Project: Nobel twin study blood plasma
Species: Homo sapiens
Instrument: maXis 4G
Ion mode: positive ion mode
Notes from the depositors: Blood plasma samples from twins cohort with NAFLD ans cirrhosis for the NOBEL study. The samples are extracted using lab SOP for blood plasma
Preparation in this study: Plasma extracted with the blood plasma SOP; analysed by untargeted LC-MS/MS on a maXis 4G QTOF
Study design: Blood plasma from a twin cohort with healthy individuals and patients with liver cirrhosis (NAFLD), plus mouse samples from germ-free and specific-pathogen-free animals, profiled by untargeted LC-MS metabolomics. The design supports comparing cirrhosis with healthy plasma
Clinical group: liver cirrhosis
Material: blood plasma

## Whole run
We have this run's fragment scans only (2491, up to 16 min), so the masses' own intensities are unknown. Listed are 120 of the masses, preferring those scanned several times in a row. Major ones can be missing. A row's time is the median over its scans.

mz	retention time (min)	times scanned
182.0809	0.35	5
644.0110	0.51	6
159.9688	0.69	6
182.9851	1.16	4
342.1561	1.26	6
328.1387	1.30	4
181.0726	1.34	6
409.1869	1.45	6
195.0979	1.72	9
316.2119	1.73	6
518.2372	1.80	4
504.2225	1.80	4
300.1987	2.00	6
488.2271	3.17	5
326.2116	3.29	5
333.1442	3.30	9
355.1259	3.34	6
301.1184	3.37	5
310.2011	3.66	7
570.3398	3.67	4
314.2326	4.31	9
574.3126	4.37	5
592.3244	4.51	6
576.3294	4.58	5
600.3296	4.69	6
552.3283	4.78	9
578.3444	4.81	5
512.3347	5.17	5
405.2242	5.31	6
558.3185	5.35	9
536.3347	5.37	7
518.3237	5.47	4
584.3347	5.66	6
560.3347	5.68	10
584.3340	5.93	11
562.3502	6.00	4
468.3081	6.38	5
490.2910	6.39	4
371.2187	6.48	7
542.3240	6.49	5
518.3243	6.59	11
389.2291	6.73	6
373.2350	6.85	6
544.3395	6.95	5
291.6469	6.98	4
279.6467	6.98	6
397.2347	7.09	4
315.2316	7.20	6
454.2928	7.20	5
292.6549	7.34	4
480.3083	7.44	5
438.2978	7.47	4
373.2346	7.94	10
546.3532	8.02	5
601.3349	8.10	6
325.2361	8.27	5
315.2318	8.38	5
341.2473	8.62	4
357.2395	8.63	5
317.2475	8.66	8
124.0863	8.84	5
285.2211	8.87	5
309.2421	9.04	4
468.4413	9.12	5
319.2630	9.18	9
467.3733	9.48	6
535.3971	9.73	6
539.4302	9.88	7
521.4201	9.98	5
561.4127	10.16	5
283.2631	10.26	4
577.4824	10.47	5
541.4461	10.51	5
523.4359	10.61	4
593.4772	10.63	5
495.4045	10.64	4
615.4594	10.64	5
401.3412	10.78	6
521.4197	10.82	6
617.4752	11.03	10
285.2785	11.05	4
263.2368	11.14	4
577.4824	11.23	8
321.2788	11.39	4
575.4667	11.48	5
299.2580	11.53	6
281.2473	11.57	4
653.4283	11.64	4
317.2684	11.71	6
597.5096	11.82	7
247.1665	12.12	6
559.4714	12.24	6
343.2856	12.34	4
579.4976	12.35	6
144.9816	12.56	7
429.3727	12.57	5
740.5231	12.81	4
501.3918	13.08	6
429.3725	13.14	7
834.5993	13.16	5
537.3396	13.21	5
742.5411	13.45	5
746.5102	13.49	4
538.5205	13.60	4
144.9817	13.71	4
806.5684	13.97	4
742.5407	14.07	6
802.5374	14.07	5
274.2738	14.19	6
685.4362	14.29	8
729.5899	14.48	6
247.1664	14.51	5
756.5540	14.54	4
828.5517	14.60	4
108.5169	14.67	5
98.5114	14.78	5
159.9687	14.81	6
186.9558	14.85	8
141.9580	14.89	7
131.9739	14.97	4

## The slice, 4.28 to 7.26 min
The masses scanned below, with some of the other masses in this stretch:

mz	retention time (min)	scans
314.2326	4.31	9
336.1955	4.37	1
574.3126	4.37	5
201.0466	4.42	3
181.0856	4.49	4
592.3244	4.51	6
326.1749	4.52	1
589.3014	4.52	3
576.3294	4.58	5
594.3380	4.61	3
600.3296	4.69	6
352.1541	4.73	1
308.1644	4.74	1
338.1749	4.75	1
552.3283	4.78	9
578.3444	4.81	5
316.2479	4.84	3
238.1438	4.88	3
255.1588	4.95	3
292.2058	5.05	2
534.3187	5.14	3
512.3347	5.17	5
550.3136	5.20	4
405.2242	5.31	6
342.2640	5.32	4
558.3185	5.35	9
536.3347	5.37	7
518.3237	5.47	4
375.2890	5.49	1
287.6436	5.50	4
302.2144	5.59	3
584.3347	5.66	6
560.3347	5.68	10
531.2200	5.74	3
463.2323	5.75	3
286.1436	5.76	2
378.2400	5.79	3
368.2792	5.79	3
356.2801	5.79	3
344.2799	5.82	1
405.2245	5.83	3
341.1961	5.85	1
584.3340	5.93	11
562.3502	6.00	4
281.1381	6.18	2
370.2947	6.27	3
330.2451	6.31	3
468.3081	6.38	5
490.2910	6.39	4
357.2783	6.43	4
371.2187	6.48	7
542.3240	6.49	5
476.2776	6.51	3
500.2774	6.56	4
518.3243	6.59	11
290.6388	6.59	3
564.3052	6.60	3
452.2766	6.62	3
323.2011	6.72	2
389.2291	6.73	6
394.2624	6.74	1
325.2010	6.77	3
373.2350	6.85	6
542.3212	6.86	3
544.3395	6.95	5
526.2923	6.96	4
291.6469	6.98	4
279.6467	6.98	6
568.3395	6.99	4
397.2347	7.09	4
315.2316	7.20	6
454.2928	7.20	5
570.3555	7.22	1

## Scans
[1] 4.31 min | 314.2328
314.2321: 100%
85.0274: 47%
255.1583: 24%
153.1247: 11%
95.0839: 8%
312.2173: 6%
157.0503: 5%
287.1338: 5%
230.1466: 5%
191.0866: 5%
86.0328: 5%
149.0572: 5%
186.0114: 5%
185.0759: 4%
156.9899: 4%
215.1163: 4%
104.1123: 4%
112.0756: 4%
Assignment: Composition C17H32NO4+; not identified further. Class: Fatty Acyls.
Peak formulas, by exact mass:
85.0274: C4H5O2+
112.0756: C6H10NO+
255.1583: C14H23O4+ (C3H9N lost)
314.2321: C17H32NO4+ (precursor)

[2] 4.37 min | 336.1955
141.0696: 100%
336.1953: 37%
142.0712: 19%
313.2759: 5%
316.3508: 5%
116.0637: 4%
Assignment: Composition C22H26NO2+; not identified further. Class: Naphthalenes.
Peak formulas, by exact mass:
141.0696: C11H9+
336.1953: C22H26NO2+ (precursor)

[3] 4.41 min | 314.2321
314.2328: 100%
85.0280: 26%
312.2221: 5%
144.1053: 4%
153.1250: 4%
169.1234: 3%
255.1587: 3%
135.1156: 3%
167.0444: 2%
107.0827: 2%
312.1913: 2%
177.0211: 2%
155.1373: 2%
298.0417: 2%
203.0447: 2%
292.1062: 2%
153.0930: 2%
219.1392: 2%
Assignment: Composition C17H32NO4+; not identified further. Class: Fatty Acyls.
Peak formulas, by exact mass:
85.0280: C4H5O2+
135.1156: C10H15+
255.1587: C14H23O4+ (C3H9N lost)
314.2328: C17H32NO4+ (precursor)

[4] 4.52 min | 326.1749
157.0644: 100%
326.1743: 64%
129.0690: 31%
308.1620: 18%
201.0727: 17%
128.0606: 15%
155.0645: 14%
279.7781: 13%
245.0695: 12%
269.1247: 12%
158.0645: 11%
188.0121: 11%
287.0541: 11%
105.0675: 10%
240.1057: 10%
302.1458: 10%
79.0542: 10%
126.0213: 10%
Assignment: Composition C20H24NO3+; not identified further.
Peak formulas, by exact mass:
79.0542: C6H7+
128.0606: C10H8+•
129.0690: C10H9+
157.0644: C11H9O+
326.1743: C20H24NO3+ (precursor)

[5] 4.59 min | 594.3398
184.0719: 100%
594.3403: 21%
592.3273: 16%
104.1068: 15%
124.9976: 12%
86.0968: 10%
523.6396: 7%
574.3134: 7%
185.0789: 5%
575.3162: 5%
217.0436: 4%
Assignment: Composition C28H53NO10P+; not identified further.
Peak formulas, by exact mass:
86.0968: C5H12N+
104.1068: C5H14NO+
184.0719: C5H15NO4P+
594.3403: C28H53NO10P+ (precursor)

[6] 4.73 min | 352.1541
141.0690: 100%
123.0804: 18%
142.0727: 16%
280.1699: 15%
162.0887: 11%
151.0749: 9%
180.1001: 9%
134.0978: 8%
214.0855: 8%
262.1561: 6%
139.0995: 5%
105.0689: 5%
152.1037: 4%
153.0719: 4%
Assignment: Composition C21H22NO4+; not identified further.
Peak formulas, by exact mass:
105.0689: C8H9+
123.0804: C8H11O+
141.0690: C11H9+
151.0749: C9H11O2+
214.0855: C13H12NO2+

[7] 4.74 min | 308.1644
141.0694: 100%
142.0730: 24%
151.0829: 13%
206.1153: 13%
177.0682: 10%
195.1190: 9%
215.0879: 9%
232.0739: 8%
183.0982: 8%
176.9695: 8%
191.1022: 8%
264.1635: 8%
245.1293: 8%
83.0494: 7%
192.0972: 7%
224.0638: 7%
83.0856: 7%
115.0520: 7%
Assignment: Tentative composition C20H22NO2+.
Peak formulas, by exact mass:
83.0494: C5H7O+
83.0856: C6H11+
141.0694: C11H9+

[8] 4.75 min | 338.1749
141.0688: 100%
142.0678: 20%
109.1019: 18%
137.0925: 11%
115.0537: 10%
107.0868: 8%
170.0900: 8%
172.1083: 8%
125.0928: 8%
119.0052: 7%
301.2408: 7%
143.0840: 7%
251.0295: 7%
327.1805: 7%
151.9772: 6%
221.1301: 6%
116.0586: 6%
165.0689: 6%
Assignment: Composition C21H24NO3+; not identified further. Class: Naphthalenes.
Peak formulas, by exact mass:
115.0537: C9H7+
141.0688: C11H9+
143.0840: C11H11+
165.0689: C13H9+

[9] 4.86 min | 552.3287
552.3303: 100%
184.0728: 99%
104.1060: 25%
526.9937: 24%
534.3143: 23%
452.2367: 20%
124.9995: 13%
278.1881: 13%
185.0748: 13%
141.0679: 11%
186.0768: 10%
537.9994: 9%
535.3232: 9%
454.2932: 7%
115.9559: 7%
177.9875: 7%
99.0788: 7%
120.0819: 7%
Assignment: Composition C26H51NO9P+; not identified further.
Peak formulas, by exact mass:
104.1060: C5H14NO+
124.9995: C2H6O4P+
141.0679: C4H14O3P+
184.0728: C5H15NO4P+
552.3303: C26H51NO9P+ (precursor)

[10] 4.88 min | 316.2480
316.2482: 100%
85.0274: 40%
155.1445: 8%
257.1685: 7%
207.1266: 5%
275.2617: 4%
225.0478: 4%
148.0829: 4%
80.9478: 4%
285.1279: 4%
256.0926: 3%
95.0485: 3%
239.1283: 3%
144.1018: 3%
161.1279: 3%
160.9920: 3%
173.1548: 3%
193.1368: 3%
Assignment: Composition C17H34NO4+; not identified further. Class: Fatty Acyls.
Peak formulas, by exact mass:
85.0274: C4H5O2+
95.0485: C6H7O+
144.1018: C7H14NO2+
316.2482: C17H34NO4+ (precursor)

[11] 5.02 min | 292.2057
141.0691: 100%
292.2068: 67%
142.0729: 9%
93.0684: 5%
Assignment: Fragments with one fitting formula: 141.0691 C11H9+. Ranked ion formulas (unconfirmed): C21H26N+ 0.90. Top candidate: [M+H]+ of C21H25N. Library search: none.

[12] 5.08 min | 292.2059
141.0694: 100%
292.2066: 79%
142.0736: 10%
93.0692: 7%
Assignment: Composition C21H26N+; not identified further. Class: Naphthalenes.
Peak formulas, by exact mass:
93.0692: C7H9+
141.0694: C11H9+
292.2066: C21H26N+ (precursor)

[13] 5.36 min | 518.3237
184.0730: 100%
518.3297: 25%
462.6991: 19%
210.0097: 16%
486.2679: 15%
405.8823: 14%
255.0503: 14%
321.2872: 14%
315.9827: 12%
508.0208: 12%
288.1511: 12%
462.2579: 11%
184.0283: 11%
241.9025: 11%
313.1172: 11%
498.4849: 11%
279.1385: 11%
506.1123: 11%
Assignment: lysophosphatidylcholine; LPC 18:3; C26H48NO7P; [M+H]+. The chain is known only by its carbons and double bonds.
Peak formulas, by exact mass:
184.0283: C8H9O3P+•
184.0730: C5H15NO4P+

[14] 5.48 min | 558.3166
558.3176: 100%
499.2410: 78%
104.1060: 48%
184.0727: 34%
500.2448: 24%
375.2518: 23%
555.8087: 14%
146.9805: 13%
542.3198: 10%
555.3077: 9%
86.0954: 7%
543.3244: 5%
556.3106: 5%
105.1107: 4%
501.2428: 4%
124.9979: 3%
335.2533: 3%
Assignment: Lipid PC 18:1 (C26H50NO8P, [M+Na]+); chains and positions are not fixed.
Peak formulas, by exact mass:
86.0954: C5H12N+
104.1060: C5H14NO+
146.9805: C2H5NaO4P+
335.2533: C19H36NaO3+
375.2518: C23H35O4+
499.2410: C23H41NaO8P+ (C3H9N lost)

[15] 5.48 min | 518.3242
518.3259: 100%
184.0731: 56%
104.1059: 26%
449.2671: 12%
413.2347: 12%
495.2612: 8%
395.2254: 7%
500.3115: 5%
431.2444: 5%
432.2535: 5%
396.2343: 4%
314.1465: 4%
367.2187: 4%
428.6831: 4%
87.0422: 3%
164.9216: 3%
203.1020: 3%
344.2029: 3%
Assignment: Fragments are those of a lysophosphatidylcholine. Mass fits LPC 18:3, C26H48NO7P, as [M+H]+. Double-bond position and branching are not determined.
Peak formulas, by exact mass:
104.1059: C5H14NO+
184.0731: C5H15NO4P+
449.2671: C25H40NO4P+•
500.3115: C26H47NO6P+ (H2O lost)
518.3259: C26H49NO7P+ (precursor)

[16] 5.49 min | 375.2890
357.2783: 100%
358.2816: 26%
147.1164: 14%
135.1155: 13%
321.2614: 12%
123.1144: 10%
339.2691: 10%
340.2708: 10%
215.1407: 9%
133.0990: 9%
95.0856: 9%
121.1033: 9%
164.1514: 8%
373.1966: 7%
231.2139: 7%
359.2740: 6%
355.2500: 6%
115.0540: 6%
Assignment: Composition C24H39O3+; not identified further.
Peak formulas, by exact mass:
95.0856: C7H11+
115.0540: C9H7+
135.1155: C10H15+
147.1164: C11H15+
357.2783: C24H37O2+ (H2O lost)
Candidates for C24H38O3 [M+H]+, with the chance of each:
CC(CCC(=O)O)C1CCC2C3C(=O)CC4CCCCC4(C)C3CCC12C 0.08
CC(CCC(=O)O)C1CCC2C3CC(=O)C4CCCCC4(C)C3CCC12C 0.04
other 0.88

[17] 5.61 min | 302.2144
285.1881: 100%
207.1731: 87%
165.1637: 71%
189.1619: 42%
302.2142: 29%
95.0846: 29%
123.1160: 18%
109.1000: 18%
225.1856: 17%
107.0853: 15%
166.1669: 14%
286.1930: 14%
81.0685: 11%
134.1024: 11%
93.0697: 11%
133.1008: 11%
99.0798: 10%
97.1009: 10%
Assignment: Composition C16H32NO2S+; not identified further.
Peak formulas, by exact mass:
93.0697: C7H9+
95.0846: C7H11+
97.1009: C7H13+
99.0798: C6H11O+
107.0853: C8H11+
109.1000: C8H13+
123.1160: C9H15+
133.1008: C10H13+
165.1637: C12H21+
207.1731: C14H23O+
285.1881: C16H29O2S+ (NH3 lost)
302.2142: C16H32NO2S+ (precursor)

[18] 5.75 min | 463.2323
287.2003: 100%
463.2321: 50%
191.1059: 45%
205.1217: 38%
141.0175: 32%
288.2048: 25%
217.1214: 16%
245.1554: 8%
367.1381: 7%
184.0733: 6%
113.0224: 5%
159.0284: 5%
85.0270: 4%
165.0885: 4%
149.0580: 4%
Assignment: Composition C25H35O8+; not identified further.
Peak formulas, by exact mass:
113.0224: C5H5O3+
141.0175: C6H5O4+
159.0284: C6H7O5+
191.1059: C12H15O2+
205.1217: C13H17O2+
217.1214: C14H17O2+
287.2003: C19H27O2+
367.1381: C18H23O8+ (C7H12 lost)
463.2321: C25H35O8+ (precursor)

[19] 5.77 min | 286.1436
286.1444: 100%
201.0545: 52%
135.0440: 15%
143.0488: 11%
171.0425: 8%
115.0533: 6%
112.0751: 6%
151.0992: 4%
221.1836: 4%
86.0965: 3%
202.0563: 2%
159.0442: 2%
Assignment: [M+H]+ of C17H19NO3: Piperine, O=C(C=CC=Cc1ccc2c(c1)OCO2)N1CCCCC1, or an isomer much like it. Class: Benzodioxoles.
Peak formulas, by exact mass:
86.0965: C5H12N+
112.0751: C6H10NO+
115.0533: C9H7+
135.0440: C8H7O2+
143.0488: C10H7O+
159.0442: C10H7O2+
171.0425: C11H7O2+
201.0545: C12H9O3+ (C5H11N lost)
286.1444: C17H20NO3+ (precursor)
Candidates for C17H19NO3 [M+H]+, with the chance of each:
Piperine, O=C(C=CC=Cc1ccc2c(c1)OCO2)N1CCCCC1 0.45
other 0.55

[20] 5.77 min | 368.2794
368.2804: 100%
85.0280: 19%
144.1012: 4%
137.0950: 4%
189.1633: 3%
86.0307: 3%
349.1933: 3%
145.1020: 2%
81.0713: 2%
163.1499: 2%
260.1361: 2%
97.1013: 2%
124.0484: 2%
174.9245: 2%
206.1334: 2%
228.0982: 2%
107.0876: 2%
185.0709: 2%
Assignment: Composition C21H38NO4+; not identified further. Class: Fatty Acyls.
Peak formulas, by exact mass:
85.0280: C4H5O2+
97.1013: C7H13+
137.0950: C9H13O+
144.1012: C7H14NO2+
189.1633: C14H21+
368.2804: C21H38NO4+ (precursor)

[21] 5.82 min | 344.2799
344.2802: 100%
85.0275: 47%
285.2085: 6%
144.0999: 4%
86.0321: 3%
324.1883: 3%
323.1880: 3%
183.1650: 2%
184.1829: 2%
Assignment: Composition C19H38NO4+; not identified further. Class: Fatty Acyls.
Peak formulas, by exact mass:
85.0275: C4H5O2+
344.2802: C19H38NO4+ (precursor)

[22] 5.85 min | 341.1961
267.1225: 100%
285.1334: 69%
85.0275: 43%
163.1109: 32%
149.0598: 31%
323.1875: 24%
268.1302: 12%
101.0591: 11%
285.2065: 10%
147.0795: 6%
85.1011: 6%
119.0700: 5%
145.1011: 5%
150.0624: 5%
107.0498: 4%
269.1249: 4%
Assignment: C18H29O6+; most likely C18H28O6 as [M+H]+. No structure assigned.
Peak formulas, by exact mass:
85.0275: C4H5O2+
85.1011: C6H13+
101.0591: C5H9O2+
119.0700: C5H11O3+
145.1011: C11H13+
147.0795: C10H11O+
149.0598: C9H9O2+
163.1109: C11H15O+
267.1225: C14H19O5+ (C4H10O lost)
268.1302: C14H20O5+•
Candidates for C18H28O6 [M+H]+, with the chance of each:
CC(C)(C)c1cc(CCC(=O)OCC(CO)(CO)CO)ccc1O (in silico) 0.21
other 0.79

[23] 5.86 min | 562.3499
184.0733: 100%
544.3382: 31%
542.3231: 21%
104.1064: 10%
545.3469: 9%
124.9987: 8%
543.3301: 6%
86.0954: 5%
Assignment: Probably PC 20:2, C28H52NO8P, as [M+H]+.
Peak formulas, by exact mass:
86.0954: C5H12N+
104.1064: C5H14NO+
124.9987: C2H6O4P+
184.0733: C5H15NO4P+
544.3382: C28H51NO7P+ (H2O lost)

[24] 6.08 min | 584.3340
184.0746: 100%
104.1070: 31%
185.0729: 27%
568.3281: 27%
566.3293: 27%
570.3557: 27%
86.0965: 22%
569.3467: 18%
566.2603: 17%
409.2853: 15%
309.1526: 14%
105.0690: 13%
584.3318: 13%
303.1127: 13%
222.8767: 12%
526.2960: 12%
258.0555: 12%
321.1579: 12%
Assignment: This mass peaks at the same time as that of scan 23, and the two masses fit one molecule, C28H52NO8P, as [M+H]+ there and [M+Na]+ here. Without that clue: Composition C30H51NO8P+; not identified further.
Peak formulas, by exact mass:
86.0965: C5H12N+
104.1070: C5H14NO+
105.0690: C8H9+
303.1127: C17H20O3P+
409.2853: C24H42O3P+
584.3318: C30H51NO8P+ (precursor)

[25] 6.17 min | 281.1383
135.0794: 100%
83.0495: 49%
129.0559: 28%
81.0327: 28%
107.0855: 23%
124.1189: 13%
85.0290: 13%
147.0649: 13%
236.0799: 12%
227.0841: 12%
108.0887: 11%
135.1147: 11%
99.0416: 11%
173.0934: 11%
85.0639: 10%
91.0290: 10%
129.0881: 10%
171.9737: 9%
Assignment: Composition C15H21O5+; not identified further.
Peak formulas, by exact mass:
81.0327: C5H5O+
83.0495: C5H7O+
85.0290: C4H5O2+
85.0639: C5H9O+
107.0855: C8H11+
135.0794: C9H11O+
147.0649: C6H11O4+

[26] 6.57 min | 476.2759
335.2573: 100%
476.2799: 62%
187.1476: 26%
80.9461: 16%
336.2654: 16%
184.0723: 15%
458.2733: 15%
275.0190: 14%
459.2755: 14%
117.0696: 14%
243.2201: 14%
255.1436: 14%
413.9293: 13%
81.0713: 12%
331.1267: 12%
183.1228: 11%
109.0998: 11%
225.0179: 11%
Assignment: Precursor ion composition C23H43NO7P+; no structure assigned.
Peak formulas, by exact mass:
109.0998: C8H13+
117.0696: C9H9+
184.0723: C5H15NO4P+
187.1476: C14H19+
335.2573: C21H35O3+
336.2654: C17H39NO3P+
476.2799: C23H43NO7P+ (precursor)

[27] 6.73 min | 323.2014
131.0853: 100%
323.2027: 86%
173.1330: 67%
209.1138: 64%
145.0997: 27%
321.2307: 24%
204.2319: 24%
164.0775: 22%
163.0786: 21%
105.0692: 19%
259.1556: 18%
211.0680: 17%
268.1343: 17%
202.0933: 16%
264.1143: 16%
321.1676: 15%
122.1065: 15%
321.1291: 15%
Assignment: Fragments with one fitting formula: 131.0853 C10H11+, 105.0692 C8H9+. Formula: undetermined. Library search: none.

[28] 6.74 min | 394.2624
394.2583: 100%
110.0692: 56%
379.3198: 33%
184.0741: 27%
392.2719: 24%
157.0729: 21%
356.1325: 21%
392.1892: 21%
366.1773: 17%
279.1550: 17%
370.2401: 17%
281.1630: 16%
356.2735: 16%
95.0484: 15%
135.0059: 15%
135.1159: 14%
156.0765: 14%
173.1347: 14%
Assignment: Fragments with one fitting formula: 156.0765 C6H10N3O2+, 135.1159 C10H15+, 95.0484 C6H7O+. Formula: undetermined. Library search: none.

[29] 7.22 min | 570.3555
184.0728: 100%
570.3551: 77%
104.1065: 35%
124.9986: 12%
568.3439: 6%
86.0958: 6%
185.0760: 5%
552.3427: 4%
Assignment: C30H53NO7P+; most likely C30H52NO7P as [M+H]+. No structure assigned.
Peak formulas, by exact mass:
86.0958: C5H12N+
104.1065: C5H14NO+
124.9986: C2H6O4P+
184.0728: C5H15NO4P+
552.3427: C30H51NO6P+ (H2O lost)
570.3551: C30H53NO7P+ (precursor)

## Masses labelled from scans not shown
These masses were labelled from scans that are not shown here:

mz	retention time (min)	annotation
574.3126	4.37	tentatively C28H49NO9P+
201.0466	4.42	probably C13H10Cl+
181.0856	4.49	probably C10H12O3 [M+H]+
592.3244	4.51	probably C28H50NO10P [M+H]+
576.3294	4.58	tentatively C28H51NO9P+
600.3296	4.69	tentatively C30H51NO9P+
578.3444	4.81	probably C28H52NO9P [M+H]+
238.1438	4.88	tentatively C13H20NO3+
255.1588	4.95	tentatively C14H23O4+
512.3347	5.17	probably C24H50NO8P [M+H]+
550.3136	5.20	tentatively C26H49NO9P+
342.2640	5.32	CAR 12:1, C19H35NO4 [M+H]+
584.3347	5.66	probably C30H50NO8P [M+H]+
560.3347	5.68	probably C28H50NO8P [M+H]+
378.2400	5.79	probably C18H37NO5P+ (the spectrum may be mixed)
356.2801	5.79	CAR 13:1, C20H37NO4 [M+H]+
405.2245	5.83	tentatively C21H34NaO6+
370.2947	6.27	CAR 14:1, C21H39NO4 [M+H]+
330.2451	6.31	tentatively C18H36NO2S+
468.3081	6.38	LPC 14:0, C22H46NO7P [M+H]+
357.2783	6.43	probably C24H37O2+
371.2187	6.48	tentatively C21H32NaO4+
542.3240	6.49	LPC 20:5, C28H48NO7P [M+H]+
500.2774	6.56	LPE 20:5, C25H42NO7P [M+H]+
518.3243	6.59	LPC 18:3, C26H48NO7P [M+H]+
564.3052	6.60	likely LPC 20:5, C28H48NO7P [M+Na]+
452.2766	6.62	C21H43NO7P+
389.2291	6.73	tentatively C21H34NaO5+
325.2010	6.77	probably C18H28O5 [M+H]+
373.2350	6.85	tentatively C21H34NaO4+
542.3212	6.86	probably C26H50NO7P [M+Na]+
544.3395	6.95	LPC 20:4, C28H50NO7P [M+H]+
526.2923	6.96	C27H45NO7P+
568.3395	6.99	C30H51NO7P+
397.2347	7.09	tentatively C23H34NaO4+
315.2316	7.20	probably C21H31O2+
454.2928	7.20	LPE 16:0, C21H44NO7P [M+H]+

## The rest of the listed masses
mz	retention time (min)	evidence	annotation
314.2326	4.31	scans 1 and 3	C17H32NO4+
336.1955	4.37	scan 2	C22H26NO2+
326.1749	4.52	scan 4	C20H24NO3+
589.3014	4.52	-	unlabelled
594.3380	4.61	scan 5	C28H53NO10P+
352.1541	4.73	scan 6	C21H22NO4+
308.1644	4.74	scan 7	tentatively C20H22NO2+
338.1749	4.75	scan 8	C21H24NO3+
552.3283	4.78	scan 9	C26H51NO9P+
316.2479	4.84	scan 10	C17H34NO4+
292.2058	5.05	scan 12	C21H26N+
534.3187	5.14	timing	probably [M+Na]+ of the molecule that gives 512.3347 (C24H50NO8P)
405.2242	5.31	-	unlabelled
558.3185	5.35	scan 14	PC 18:1, C26H50NO8P [M+Na]+
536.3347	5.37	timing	probably [M+H]+ of the molecule that gives 558.3185 (PC 18:1)
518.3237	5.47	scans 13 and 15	LPC 18:3, C26H48NO7P [M+H]+
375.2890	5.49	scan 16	C24H39O3+
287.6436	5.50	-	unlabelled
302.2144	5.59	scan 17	C16H32NO2S+
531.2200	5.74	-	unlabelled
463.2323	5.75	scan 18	C25H35O8+
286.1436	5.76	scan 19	Piperine or an isomer, C17H19NO3 [M+H]+
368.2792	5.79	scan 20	C21H38NO4+
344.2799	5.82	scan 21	C19H38NO4+
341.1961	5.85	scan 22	probably C18H28O6 [M+H]+
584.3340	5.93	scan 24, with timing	C30H51NO8P+, though it may just be [M+Na]+ of the molecule that gives 562.3502 (likely PC 20:2)
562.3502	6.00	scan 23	likely PC 20:2, C28H52NO8P [M+H]+
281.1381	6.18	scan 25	C15H21O5+
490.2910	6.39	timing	probably [M+Na]+ of the molecule that gives 468.3081 (LPC 14:0)
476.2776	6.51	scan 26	C23H43NO7P+
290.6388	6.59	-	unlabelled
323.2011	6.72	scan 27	unlabelled
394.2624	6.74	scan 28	unlabelled
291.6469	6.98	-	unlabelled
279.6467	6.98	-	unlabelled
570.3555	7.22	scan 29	probably C30H52NO7P [M+H]+

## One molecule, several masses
- At 5.17 min, 2 masses probably come from one molecule, C24H50NO8P: 512.3347 [M+H]+ and 534.3187 [M+Na]+.
- At 5.35 min, 2 masses probably come from one molecule, PC 18:1 (C26H50NO8P): 558.3185 [M+Na]+ and 536.3347 [M+H]+.
- At 6.38 min, 2 masses probably come from one molecule, LPC 14:0 (C22H46NO7P): 468.3081 [M+H]+ and 490.2910 [M+Na]+.